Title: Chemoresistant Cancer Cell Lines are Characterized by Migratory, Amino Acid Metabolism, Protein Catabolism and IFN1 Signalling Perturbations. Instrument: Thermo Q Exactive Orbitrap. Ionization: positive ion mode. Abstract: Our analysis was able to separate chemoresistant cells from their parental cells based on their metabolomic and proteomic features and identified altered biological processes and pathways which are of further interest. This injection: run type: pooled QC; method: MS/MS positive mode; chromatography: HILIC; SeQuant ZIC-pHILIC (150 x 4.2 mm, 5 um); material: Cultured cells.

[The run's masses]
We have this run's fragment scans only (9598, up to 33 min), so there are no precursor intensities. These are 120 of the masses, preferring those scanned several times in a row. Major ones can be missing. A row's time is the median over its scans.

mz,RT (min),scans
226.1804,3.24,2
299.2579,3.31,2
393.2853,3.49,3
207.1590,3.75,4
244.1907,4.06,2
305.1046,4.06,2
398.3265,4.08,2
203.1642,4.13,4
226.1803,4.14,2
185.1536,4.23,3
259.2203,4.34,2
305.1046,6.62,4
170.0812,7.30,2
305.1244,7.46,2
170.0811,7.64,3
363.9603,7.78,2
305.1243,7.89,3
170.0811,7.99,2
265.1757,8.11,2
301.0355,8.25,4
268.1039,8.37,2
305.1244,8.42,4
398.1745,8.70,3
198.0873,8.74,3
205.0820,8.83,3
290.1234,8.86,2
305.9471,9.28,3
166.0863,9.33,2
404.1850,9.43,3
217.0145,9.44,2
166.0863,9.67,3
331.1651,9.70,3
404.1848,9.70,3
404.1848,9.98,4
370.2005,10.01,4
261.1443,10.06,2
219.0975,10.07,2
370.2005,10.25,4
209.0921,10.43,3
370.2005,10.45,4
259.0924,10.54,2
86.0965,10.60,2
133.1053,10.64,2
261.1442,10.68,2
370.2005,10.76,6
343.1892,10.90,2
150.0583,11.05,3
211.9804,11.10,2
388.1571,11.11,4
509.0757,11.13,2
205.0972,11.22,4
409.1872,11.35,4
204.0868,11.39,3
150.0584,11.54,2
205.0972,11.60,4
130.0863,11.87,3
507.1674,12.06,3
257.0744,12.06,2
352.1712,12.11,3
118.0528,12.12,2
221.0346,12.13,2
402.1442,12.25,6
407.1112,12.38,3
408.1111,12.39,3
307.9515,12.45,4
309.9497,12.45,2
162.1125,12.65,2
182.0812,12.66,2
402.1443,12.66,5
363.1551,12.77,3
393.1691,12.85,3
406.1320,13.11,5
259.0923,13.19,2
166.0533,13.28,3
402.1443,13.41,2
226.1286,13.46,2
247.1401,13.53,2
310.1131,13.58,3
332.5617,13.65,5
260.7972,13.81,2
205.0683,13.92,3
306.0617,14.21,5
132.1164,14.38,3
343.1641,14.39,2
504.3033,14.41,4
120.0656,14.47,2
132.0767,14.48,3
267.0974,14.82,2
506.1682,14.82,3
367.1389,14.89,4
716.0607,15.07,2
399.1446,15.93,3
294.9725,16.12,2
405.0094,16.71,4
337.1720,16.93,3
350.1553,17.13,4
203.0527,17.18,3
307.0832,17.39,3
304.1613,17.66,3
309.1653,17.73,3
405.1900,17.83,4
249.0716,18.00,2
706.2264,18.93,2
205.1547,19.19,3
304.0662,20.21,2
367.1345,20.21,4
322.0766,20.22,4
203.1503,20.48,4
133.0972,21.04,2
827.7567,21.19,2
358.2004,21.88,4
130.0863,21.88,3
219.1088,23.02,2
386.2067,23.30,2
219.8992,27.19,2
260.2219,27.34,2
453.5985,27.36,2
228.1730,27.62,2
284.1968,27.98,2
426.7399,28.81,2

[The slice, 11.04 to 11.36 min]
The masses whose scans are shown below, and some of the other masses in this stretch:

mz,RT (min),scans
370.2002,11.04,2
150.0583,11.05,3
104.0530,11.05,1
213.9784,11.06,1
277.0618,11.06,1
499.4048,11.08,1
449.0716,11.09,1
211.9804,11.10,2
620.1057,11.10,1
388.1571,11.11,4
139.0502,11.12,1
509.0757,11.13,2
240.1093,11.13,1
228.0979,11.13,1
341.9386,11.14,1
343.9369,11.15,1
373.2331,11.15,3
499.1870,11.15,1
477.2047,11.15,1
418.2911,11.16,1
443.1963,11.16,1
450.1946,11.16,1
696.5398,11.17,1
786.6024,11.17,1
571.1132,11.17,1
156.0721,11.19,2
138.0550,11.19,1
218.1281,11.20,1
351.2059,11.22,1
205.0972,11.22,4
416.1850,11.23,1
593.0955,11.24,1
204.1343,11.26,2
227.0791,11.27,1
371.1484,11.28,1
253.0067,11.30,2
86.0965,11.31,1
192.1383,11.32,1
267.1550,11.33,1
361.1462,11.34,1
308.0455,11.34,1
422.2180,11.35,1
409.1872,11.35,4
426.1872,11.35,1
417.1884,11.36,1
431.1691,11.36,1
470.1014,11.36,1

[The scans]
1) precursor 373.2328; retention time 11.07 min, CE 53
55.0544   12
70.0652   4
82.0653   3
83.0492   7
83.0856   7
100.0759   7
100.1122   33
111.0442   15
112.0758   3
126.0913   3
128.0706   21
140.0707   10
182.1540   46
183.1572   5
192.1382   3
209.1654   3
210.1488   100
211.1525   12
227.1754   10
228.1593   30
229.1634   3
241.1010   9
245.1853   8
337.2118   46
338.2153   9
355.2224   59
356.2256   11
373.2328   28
The ion is C18H33N2O6+.
Peaks:
- m/z 55.0544 C4H7+
- m/z 70.0652 C4H8N+
- m/z 83.0492 C5H7O+
- m/z 83.0856 C6H11+
- m/z 100.0759 C5H10NO+
- m/z 100.1122 C6H14N+
- m/z 111.0442 C6H7O2+
- m/z 128.0706 C6H10NO2+
- m/z 140.0707 C7H10NO2+
- m/z 182.1540 C11H20NO+
- m/z 210.1488 C12H20NO2+
- m/z 227.1754 C12H23N2O2+
- m/z 228.1593 C12H22NO3+
- m/z 245.1853 C12H25N2O3+
- m/z 337.2118 C18H29N2O4+ (2 H2O lost)
- m/z 355.2224 C18H31N2O5+ (H2O lost)
- m/z 373.2328 C18H33N2O6+ precursor

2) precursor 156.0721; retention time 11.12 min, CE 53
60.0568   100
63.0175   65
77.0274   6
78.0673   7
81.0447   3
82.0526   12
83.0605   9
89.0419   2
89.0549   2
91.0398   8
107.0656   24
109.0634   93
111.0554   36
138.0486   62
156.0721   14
Small ions: 83.0605 C4H7N2+.

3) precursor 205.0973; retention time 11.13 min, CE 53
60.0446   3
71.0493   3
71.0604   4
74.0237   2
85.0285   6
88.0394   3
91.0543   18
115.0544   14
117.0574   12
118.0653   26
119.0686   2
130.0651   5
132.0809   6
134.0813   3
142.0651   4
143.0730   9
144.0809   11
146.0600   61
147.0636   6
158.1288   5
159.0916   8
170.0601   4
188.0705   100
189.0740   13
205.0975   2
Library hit: Tryptophan; C11H12N2O2; [M+H]+; C(N)(Cc1c[nH]c2ccccc12)C(=O)O.
Peaks:
- m/z 91.0543 C7H7+
- m/z 115.0544 C9H7+ (C2H6N2O2 lost)
- m/z 117.0574 C8H7N+•
- m/z 118.0653 C8H8N+ (piece *c1c[nH]c2ccccc12)
- m/z 130.0651 C9H8N+ indolylmethyl (quinolinium)
- m/z 132.0809 C9H10N+ (piece *Cc1c[nH]c2ccccc12)
- m/z 142.0651 C10H8N+ (CH5NO2 lost)
- m/z 144.0809 C10H10N+ (CH3NO2 lost)
- m/z 146.0600 C9H8NO+ (C2H5NO lost)
- m/z 159.0916 C10H11N2+ tryptophan immonium
- m/z 170.0601 C11H8NO+ (H2O + NH3 lost)
- m/z 188.0705 C11H10NO2+ (NH3 lost)
- m/z 205.0975 C11H13N2O2+ precursor

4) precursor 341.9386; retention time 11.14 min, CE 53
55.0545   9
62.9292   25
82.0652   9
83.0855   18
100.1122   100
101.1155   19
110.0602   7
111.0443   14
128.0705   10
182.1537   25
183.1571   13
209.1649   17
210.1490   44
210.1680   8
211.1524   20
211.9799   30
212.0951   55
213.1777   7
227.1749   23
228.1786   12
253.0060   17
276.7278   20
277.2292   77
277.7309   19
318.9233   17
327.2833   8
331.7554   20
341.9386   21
Small ions: 128.0705 C6H10NO2+, 111.0443 C6H7O2+, 110.0602 C6H8NO+, 100.1122 C6H14N+, 83.0855 C6H11+, 82.0652 C5H8N+, 55.0545 C4H7+. The spectrum may be mixed.

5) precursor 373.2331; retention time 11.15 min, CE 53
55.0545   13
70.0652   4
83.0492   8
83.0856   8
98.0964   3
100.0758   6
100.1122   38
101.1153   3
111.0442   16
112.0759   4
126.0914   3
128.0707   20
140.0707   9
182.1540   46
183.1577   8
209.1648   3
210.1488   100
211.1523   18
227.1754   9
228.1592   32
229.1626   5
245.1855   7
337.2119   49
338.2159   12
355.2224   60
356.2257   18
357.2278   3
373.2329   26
The ion is C18H33N2O6+.
Peaks:
- m/z 55.0545 C4H7+
- m/z 70.0652 C4H8N+
- m/z 83.0492 C5H7O+
- m/z 83.0856 C6H11+
- m/z 100.0758 C5H10NO+
- m/z 100.1122 C6H14N+
- m/z 111.0442 C6H7O2+
- m/z 128.0707 C6H10NO2+
- m/z 140.0707 C7H10NO2+
- m/z 182.1540 C11H20NO+
- m/z 210.1488 C12H20NO2+
- m/z 227.1754 C12H23N2O2+
- m/z 228.1592 C12H22NO3+
- m/z 245.1855 C12H25N2O3+
- m/z 337.2119 C18H29N2O4+ (2 H2O lost)
- m/z 355.2224 C18H31N2O5+ (H2O lost)
- m/z 373.2329 C18H33N2O6+ precursor

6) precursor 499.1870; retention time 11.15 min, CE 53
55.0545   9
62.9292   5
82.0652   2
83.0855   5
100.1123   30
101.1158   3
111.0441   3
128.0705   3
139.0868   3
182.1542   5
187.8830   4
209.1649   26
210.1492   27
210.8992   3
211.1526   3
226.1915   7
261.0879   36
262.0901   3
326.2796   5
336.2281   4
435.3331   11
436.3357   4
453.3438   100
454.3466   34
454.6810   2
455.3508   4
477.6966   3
Small ions: 100.1123 C6H14N+, 55.0545 C4H7+. The spectrum may be mixed.

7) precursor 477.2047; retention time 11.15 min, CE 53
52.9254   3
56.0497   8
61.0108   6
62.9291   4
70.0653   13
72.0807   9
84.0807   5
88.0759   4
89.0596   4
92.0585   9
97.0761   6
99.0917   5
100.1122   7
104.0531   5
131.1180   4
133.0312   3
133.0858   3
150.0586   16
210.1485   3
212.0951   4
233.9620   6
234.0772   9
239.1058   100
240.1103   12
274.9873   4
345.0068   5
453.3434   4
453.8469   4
Ion formula probably C16H37N4O8S2+. This spectrum alone may not be enough to confirm it.
Peaks:
- m/z 56.0497 C3H6N+
- m/z 61.0108 C2H5S+
- m/z 70.0653 C4H8N+
- m/z 72.0807 C4H10N+
- m/z 84.0807 C5H10N+
- m/z 97.0761 C5H9N2+
- m/z 99.0917 C5H11N2+
- m/z 100.1122 C6H14N+
- m/z 104.0531 C4H10NS+
- m/z 131.1180 C6H15N2O+
- m/z 150.0586 C5H12NO2S+
- m/z 234.0772 C12H12NO4+
- m/z 239.1058 C8H19N2O4S+

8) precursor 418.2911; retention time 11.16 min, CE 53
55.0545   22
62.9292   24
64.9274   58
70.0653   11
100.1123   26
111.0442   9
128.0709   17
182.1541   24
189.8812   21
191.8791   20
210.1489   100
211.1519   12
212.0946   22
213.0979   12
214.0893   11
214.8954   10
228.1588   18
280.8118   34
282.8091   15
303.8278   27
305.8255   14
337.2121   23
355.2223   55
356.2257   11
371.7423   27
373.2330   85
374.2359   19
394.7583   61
Precursor loses C2H7N to 373.2330. Small ions: 128.0709 C6H10NO2+, 111.0442 C6H7O2+, 100.1123 C6H14N+, 70.0653 C4H8N+, 55.0545 C4H7+.

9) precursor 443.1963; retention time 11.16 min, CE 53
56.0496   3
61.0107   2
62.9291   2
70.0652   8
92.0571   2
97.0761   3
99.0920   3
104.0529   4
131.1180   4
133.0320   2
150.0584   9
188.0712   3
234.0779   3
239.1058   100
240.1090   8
Formula candidates: C19H31N4O6S+ 0.10. Small ions: 70.0652 C4H8N+.

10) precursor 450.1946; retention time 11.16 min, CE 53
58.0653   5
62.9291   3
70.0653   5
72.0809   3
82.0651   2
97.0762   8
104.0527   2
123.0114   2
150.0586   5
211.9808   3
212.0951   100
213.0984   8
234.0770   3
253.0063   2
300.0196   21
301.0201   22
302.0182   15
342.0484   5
Small ions: 97.0762 C5H9N2+, 58.0653 C3H8N+.

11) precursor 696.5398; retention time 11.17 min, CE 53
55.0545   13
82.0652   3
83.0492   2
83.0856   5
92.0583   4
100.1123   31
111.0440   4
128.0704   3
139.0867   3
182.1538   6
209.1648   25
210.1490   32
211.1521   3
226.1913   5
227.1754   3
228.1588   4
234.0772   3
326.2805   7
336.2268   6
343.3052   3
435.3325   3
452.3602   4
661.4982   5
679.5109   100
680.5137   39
Tentatively O=C1CCCCC(=O)NCCCCCCNC(=O)CCCCC(=O)NCCCCCCNC(=O)CCCCC(=O)NCCCCCCN1 or a related isomer (C36H66N6O6, [M+NH4]+).
Peaks:
- m/z 55.0545 C4H7+
- m/z 83.0856 C6H11+
- m/z 100.1123 C6H14N+
- m/z 111.0440 C6H7O2+
- m/z 182.1538 C11H20NO+
- m/z 209.1648 C12H21N2O+
- m/z 210.1490 C12H20NO2+
- m/z 226.1913 C12H24N3O+
- m/z 228.1588 C12H22NO3+
- m/z 326.2805 C18H36N3O2+
- m/z 679.5109 C36H67N6O6+ (NH3 lost)
Chance of each structure for C36H66N6O6 [M+NH4]+:
- O=C1CCCCC(=O)NCCCCCCNC(=O)CCCCC(=O)NCCCCCCNC(=O)CCCCC(=O)NCCCCCCN1 (0.36)
- something else (0.64)

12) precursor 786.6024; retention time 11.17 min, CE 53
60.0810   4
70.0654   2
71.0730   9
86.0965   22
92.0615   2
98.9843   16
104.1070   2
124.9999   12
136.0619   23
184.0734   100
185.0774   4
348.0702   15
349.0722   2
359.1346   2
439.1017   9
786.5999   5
C44H85NO8P+; most likely C44H85NO8P as [M]+. No structure assigned. The spectrum may be mixed.
Peaks:
- m/z 60.0810 C3H10N+
- m/z 86.0965 C5H12N+
- m/z 98.9843 H4O4P+
- m/z 124.9999 C2H6O4P+
- m/z 184.0734 C5H15NO4P+
- m/z 786.5999 C44H85NO8P+ precursor

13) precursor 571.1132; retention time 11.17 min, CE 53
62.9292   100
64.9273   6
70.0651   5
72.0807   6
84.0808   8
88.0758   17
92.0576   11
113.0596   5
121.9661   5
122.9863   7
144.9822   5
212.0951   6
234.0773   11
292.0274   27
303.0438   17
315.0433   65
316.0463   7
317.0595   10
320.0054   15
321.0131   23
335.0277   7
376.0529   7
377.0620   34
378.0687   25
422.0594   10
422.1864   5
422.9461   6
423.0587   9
Small ions: 113.0596 C6H9O2+, 88.0758 C4H10NO+, 84.0808 C5H10N+, 72.0807 C4H10N+, 70.0651 C4H8N+.

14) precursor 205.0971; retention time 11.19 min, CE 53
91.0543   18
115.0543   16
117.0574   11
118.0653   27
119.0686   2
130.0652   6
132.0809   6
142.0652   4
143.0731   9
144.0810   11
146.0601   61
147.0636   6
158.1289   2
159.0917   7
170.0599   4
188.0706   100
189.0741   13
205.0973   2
Level 2: Tryptophan | C11H12N2O2 | [M+H]+ | NC(Cc1c[nH]c2ccccc12)C(=O)O Stereochemistry is not determined.
Peaks:
- m/z 91.0543 C7H7+
- m/z 115.0543 C9H7+ (C2H6N2O2 lost)
- m/z 117.0574 C8H7N+•
- m/z 118.0653 C8H8N+ (piece *c1c[nH]c2ccccc12)
- m/z 130.0652 C9H8N+ indolylmethyl (quinolinium)
- m/z 132.0809 C9H10N+ (piece *Cc1c[nH]c2ccccc12)
- m/z 142.0652 C10H8N+ (CH5NO2 lost)
- m/z 144.0810 C10H10N+ (CH3NO2 lost)
- m/z 146.0601 C9H8NO+ (C2H5NO lost)
- m/z 159.0917 C10H11N2+ tryptophan immonium
- m/z 170.0599 C11H8NO+ (H2O + NH3 lost)
- m/z 188.0706 C11H10NO2+ (NH3 lost)
- m/z 205.0973 C11H13N2O2+ precursor

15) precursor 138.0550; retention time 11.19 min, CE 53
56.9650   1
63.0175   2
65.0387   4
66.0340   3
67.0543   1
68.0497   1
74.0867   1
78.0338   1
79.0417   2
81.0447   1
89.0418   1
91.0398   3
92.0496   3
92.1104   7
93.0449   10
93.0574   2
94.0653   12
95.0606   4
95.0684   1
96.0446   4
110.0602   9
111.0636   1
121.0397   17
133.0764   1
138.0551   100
The ion is C7H8NO2+.

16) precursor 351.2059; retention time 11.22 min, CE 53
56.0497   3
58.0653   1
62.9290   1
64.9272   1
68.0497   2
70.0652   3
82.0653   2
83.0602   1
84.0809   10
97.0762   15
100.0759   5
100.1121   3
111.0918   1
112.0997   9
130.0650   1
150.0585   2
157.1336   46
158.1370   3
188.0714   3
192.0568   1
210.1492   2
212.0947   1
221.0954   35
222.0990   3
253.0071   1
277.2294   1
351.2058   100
Formula candidates: C14H31N4O4S+ 0.85. If right, neutral C14H30N4O4S, [M+H]+. Assuming C14H31N4O4S+: fragment formulas: 221.0954 C8H17N2O3S+, 188.0714 C11H10NO2+, 157.1336 C8H17N2O+, 150.0585 C5H12NO2S+, 100.1121 C6H14N+, 100.0759 C5H10NO+, 97.0762 C5H9N2+, 84.0809 C5H10N+, 82.0653 C5H8N+, 70.0652 C4H8N+, 68.0497 C4H6N+, 56.0497 C3H6N+.

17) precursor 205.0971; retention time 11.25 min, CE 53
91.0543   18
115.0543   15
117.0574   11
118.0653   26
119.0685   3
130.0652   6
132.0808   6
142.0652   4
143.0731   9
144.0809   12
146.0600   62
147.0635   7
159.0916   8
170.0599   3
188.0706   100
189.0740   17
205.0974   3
Level 2: Tryptophan | C11H12N2O2 | [M+H]+ | NC(Cc1c[nH]c2ccccc12)C(=O)O.
Peaks:
- m/z 91.0543 C7H7+
- m/z 115.0543 C9H7+ (C2H6N2O2 lost)
- m/z 117.0574 C8H7N+•
- m/z 118.0653 C8H8N+ (piece *c1c[nH]c2ccccc12)
- m/z 130.0652 C9H8N+ indolylmethyl (quinolinium)
- m/z 132.0808 C9H10N+ (piece *Cc1c[nH]c2ccccc12)
- m/z 142.0652 C10H8N+ (CH5NO2 lost)
- m/z 144.0809 C10H10N+ (CH3NO2 lost)
- m/z 146.0600 C9H8NO+ (C2H5NO lost)
- m/z 159.0916 C10H11N2+ tryptophan immonium
- m/z 170.0599 C11H8NO+ (H2O + NH3 lost)
- m/z 188.0706 C11H10NO2+ (NH3 lost)
- m/z 205.0974 C11H13N2O2+ precursor

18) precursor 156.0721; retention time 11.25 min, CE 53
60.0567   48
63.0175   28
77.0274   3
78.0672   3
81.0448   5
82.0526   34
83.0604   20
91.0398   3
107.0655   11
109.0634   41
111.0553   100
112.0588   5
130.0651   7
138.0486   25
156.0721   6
Small ions: 83.0604 C4H7N2+, 81.0448 C4H5N2+.

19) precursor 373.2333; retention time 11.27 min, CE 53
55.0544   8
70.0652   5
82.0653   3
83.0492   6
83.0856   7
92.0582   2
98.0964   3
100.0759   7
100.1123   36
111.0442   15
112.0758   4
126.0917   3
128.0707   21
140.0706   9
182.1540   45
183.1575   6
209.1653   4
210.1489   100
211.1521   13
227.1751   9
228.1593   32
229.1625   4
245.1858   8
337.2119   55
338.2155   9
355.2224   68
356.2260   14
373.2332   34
The ion is C18H33N2O6+.
Peaks:
- m/z 55.0544 C4H7+
- m/z 70.0652 C4H8N+
- m/z 83.0492 C5H7O+
- m/z 83.0856 C6H11+
- m/z 100.0759 C5H10NO+
- m/z 100.1123 C6H14N+
- m/z 111.0442 C6H7O2+
- m/z 128.0707 C6H10NO2+
- m/z 140.0706 C7H10NO2+
- m/z 182.1540 C11H20NO+
- m/z 210.1489 C12H20NO2+
- m/z 227.1751 C12H23N2O2+
- m/z 228.1593 C12H22NO3+
- m/z 245.1858 C12H25N2O3+
- m/z 337.2119 C18H29N2O4+ (2 H2O lost)
- m/z 355.2224 C18H31N2O5+ (H2O lost)
- m/z 373.2332 C18H33N2O6+ precursor

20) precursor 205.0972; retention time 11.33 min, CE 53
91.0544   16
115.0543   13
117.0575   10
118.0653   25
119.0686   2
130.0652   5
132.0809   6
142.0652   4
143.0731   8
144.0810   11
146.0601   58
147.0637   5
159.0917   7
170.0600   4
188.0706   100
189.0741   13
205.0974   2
Tryptophan, C11H12N2O2, [M+H]+, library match (level 2). SMILES NC(Cc1c[nH]c2ccccc12)C(=O)O.
Peaks:
- m/z 91.0544 C7H7+
- m/z 115.0543 C9H7+ (C2H6N2O2 lost)
- m/z 118.0653 C8H8N+ (piece *c1c[nH]c2ccccc12)
- m/z 130.0652 C9H8N+ indolylmethyl (quinolinium)
- m/z 132.0809 C9H10N+ (piece *Cc1c[nH]c2ccccc12)
- m/z 142.0652 C10H8N+ (CH5NO2 lost)
- m/z 144.0810 C10H10N+ (CH3NO2 lost)
- m/z 146.0601 C9H8NO+ (C2H5NO lost)
- m/z 159.0917 C10H11N2+ tryptophan immonium
- m/z 170.0600 C11H8NO+ (H2O + NH3 lost)
- m/z 188.0706 C11H10NO2+ (NH3 lost)
- m/z 205.0974 C11H13N2O2+ precursor

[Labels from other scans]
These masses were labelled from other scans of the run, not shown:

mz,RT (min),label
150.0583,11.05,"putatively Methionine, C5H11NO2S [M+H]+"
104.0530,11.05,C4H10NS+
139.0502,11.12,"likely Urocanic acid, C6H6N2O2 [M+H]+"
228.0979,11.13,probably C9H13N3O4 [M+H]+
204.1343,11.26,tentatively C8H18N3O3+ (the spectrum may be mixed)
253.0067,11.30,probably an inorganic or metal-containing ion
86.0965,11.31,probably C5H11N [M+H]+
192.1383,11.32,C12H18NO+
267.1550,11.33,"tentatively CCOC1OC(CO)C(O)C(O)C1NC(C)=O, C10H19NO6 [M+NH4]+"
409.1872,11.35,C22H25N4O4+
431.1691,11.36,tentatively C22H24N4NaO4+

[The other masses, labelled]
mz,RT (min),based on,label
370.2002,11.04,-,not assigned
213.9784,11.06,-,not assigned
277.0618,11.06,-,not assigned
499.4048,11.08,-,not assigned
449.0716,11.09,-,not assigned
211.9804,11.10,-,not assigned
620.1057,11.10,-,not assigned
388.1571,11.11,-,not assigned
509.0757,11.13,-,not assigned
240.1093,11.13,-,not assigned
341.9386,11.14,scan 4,not assigned
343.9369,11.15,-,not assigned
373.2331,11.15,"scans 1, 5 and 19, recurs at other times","C18H33N2O6+ (perhaps background, or a peak's tail)"
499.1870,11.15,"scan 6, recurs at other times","not assigned (perhaps background, or a peak's tail)"
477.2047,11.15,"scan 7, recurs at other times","tentatively C16H37N4O8S2+ (perhaps background, or a peak's tail)"
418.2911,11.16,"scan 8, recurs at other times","not assigned (perhaps background, or a peak's tail)"
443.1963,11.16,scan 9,not assigned
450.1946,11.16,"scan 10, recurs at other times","not assigned (perhaps background, or a peak's tail)"
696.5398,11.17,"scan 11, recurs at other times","tentatively O=C1CCCCC(=O)NCCCCCCNC(=O)CCCCC(=O)NCCCCCCNC(=O)CCCCC(=O)NCCCCCCN1 or an isomer, C36H66N6O6 [M+NH4]+, usually a lab contaminant (perhaps background, or a peak's tail)"
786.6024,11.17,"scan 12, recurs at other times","probably C44H85NO8P [M]+ (the spectrum may be mixed) (perhaps background, or a peak's tail)"
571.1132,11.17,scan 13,not assigned
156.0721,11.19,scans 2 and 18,not assigned
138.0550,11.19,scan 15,probably C7H8NO2+
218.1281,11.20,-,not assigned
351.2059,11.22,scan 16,not assigned
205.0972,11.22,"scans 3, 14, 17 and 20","putatively Tryptophan, C11H12N2O2 [M+H]+"
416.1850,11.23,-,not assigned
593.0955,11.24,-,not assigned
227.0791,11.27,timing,probably [M+Na]+ of the molecule that gives 205.0972 (putatively Tryptophan)
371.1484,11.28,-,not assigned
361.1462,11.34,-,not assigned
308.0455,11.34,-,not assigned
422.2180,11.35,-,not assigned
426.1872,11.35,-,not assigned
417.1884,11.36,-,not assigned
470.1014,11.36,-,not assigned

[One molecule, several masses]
- At 11.22 min, 2 masses probably come from one molecule, putatively Tryptophan (C11H12N2O2): 205.0972 [M+H]+ and 227.0791 [M+Na]+.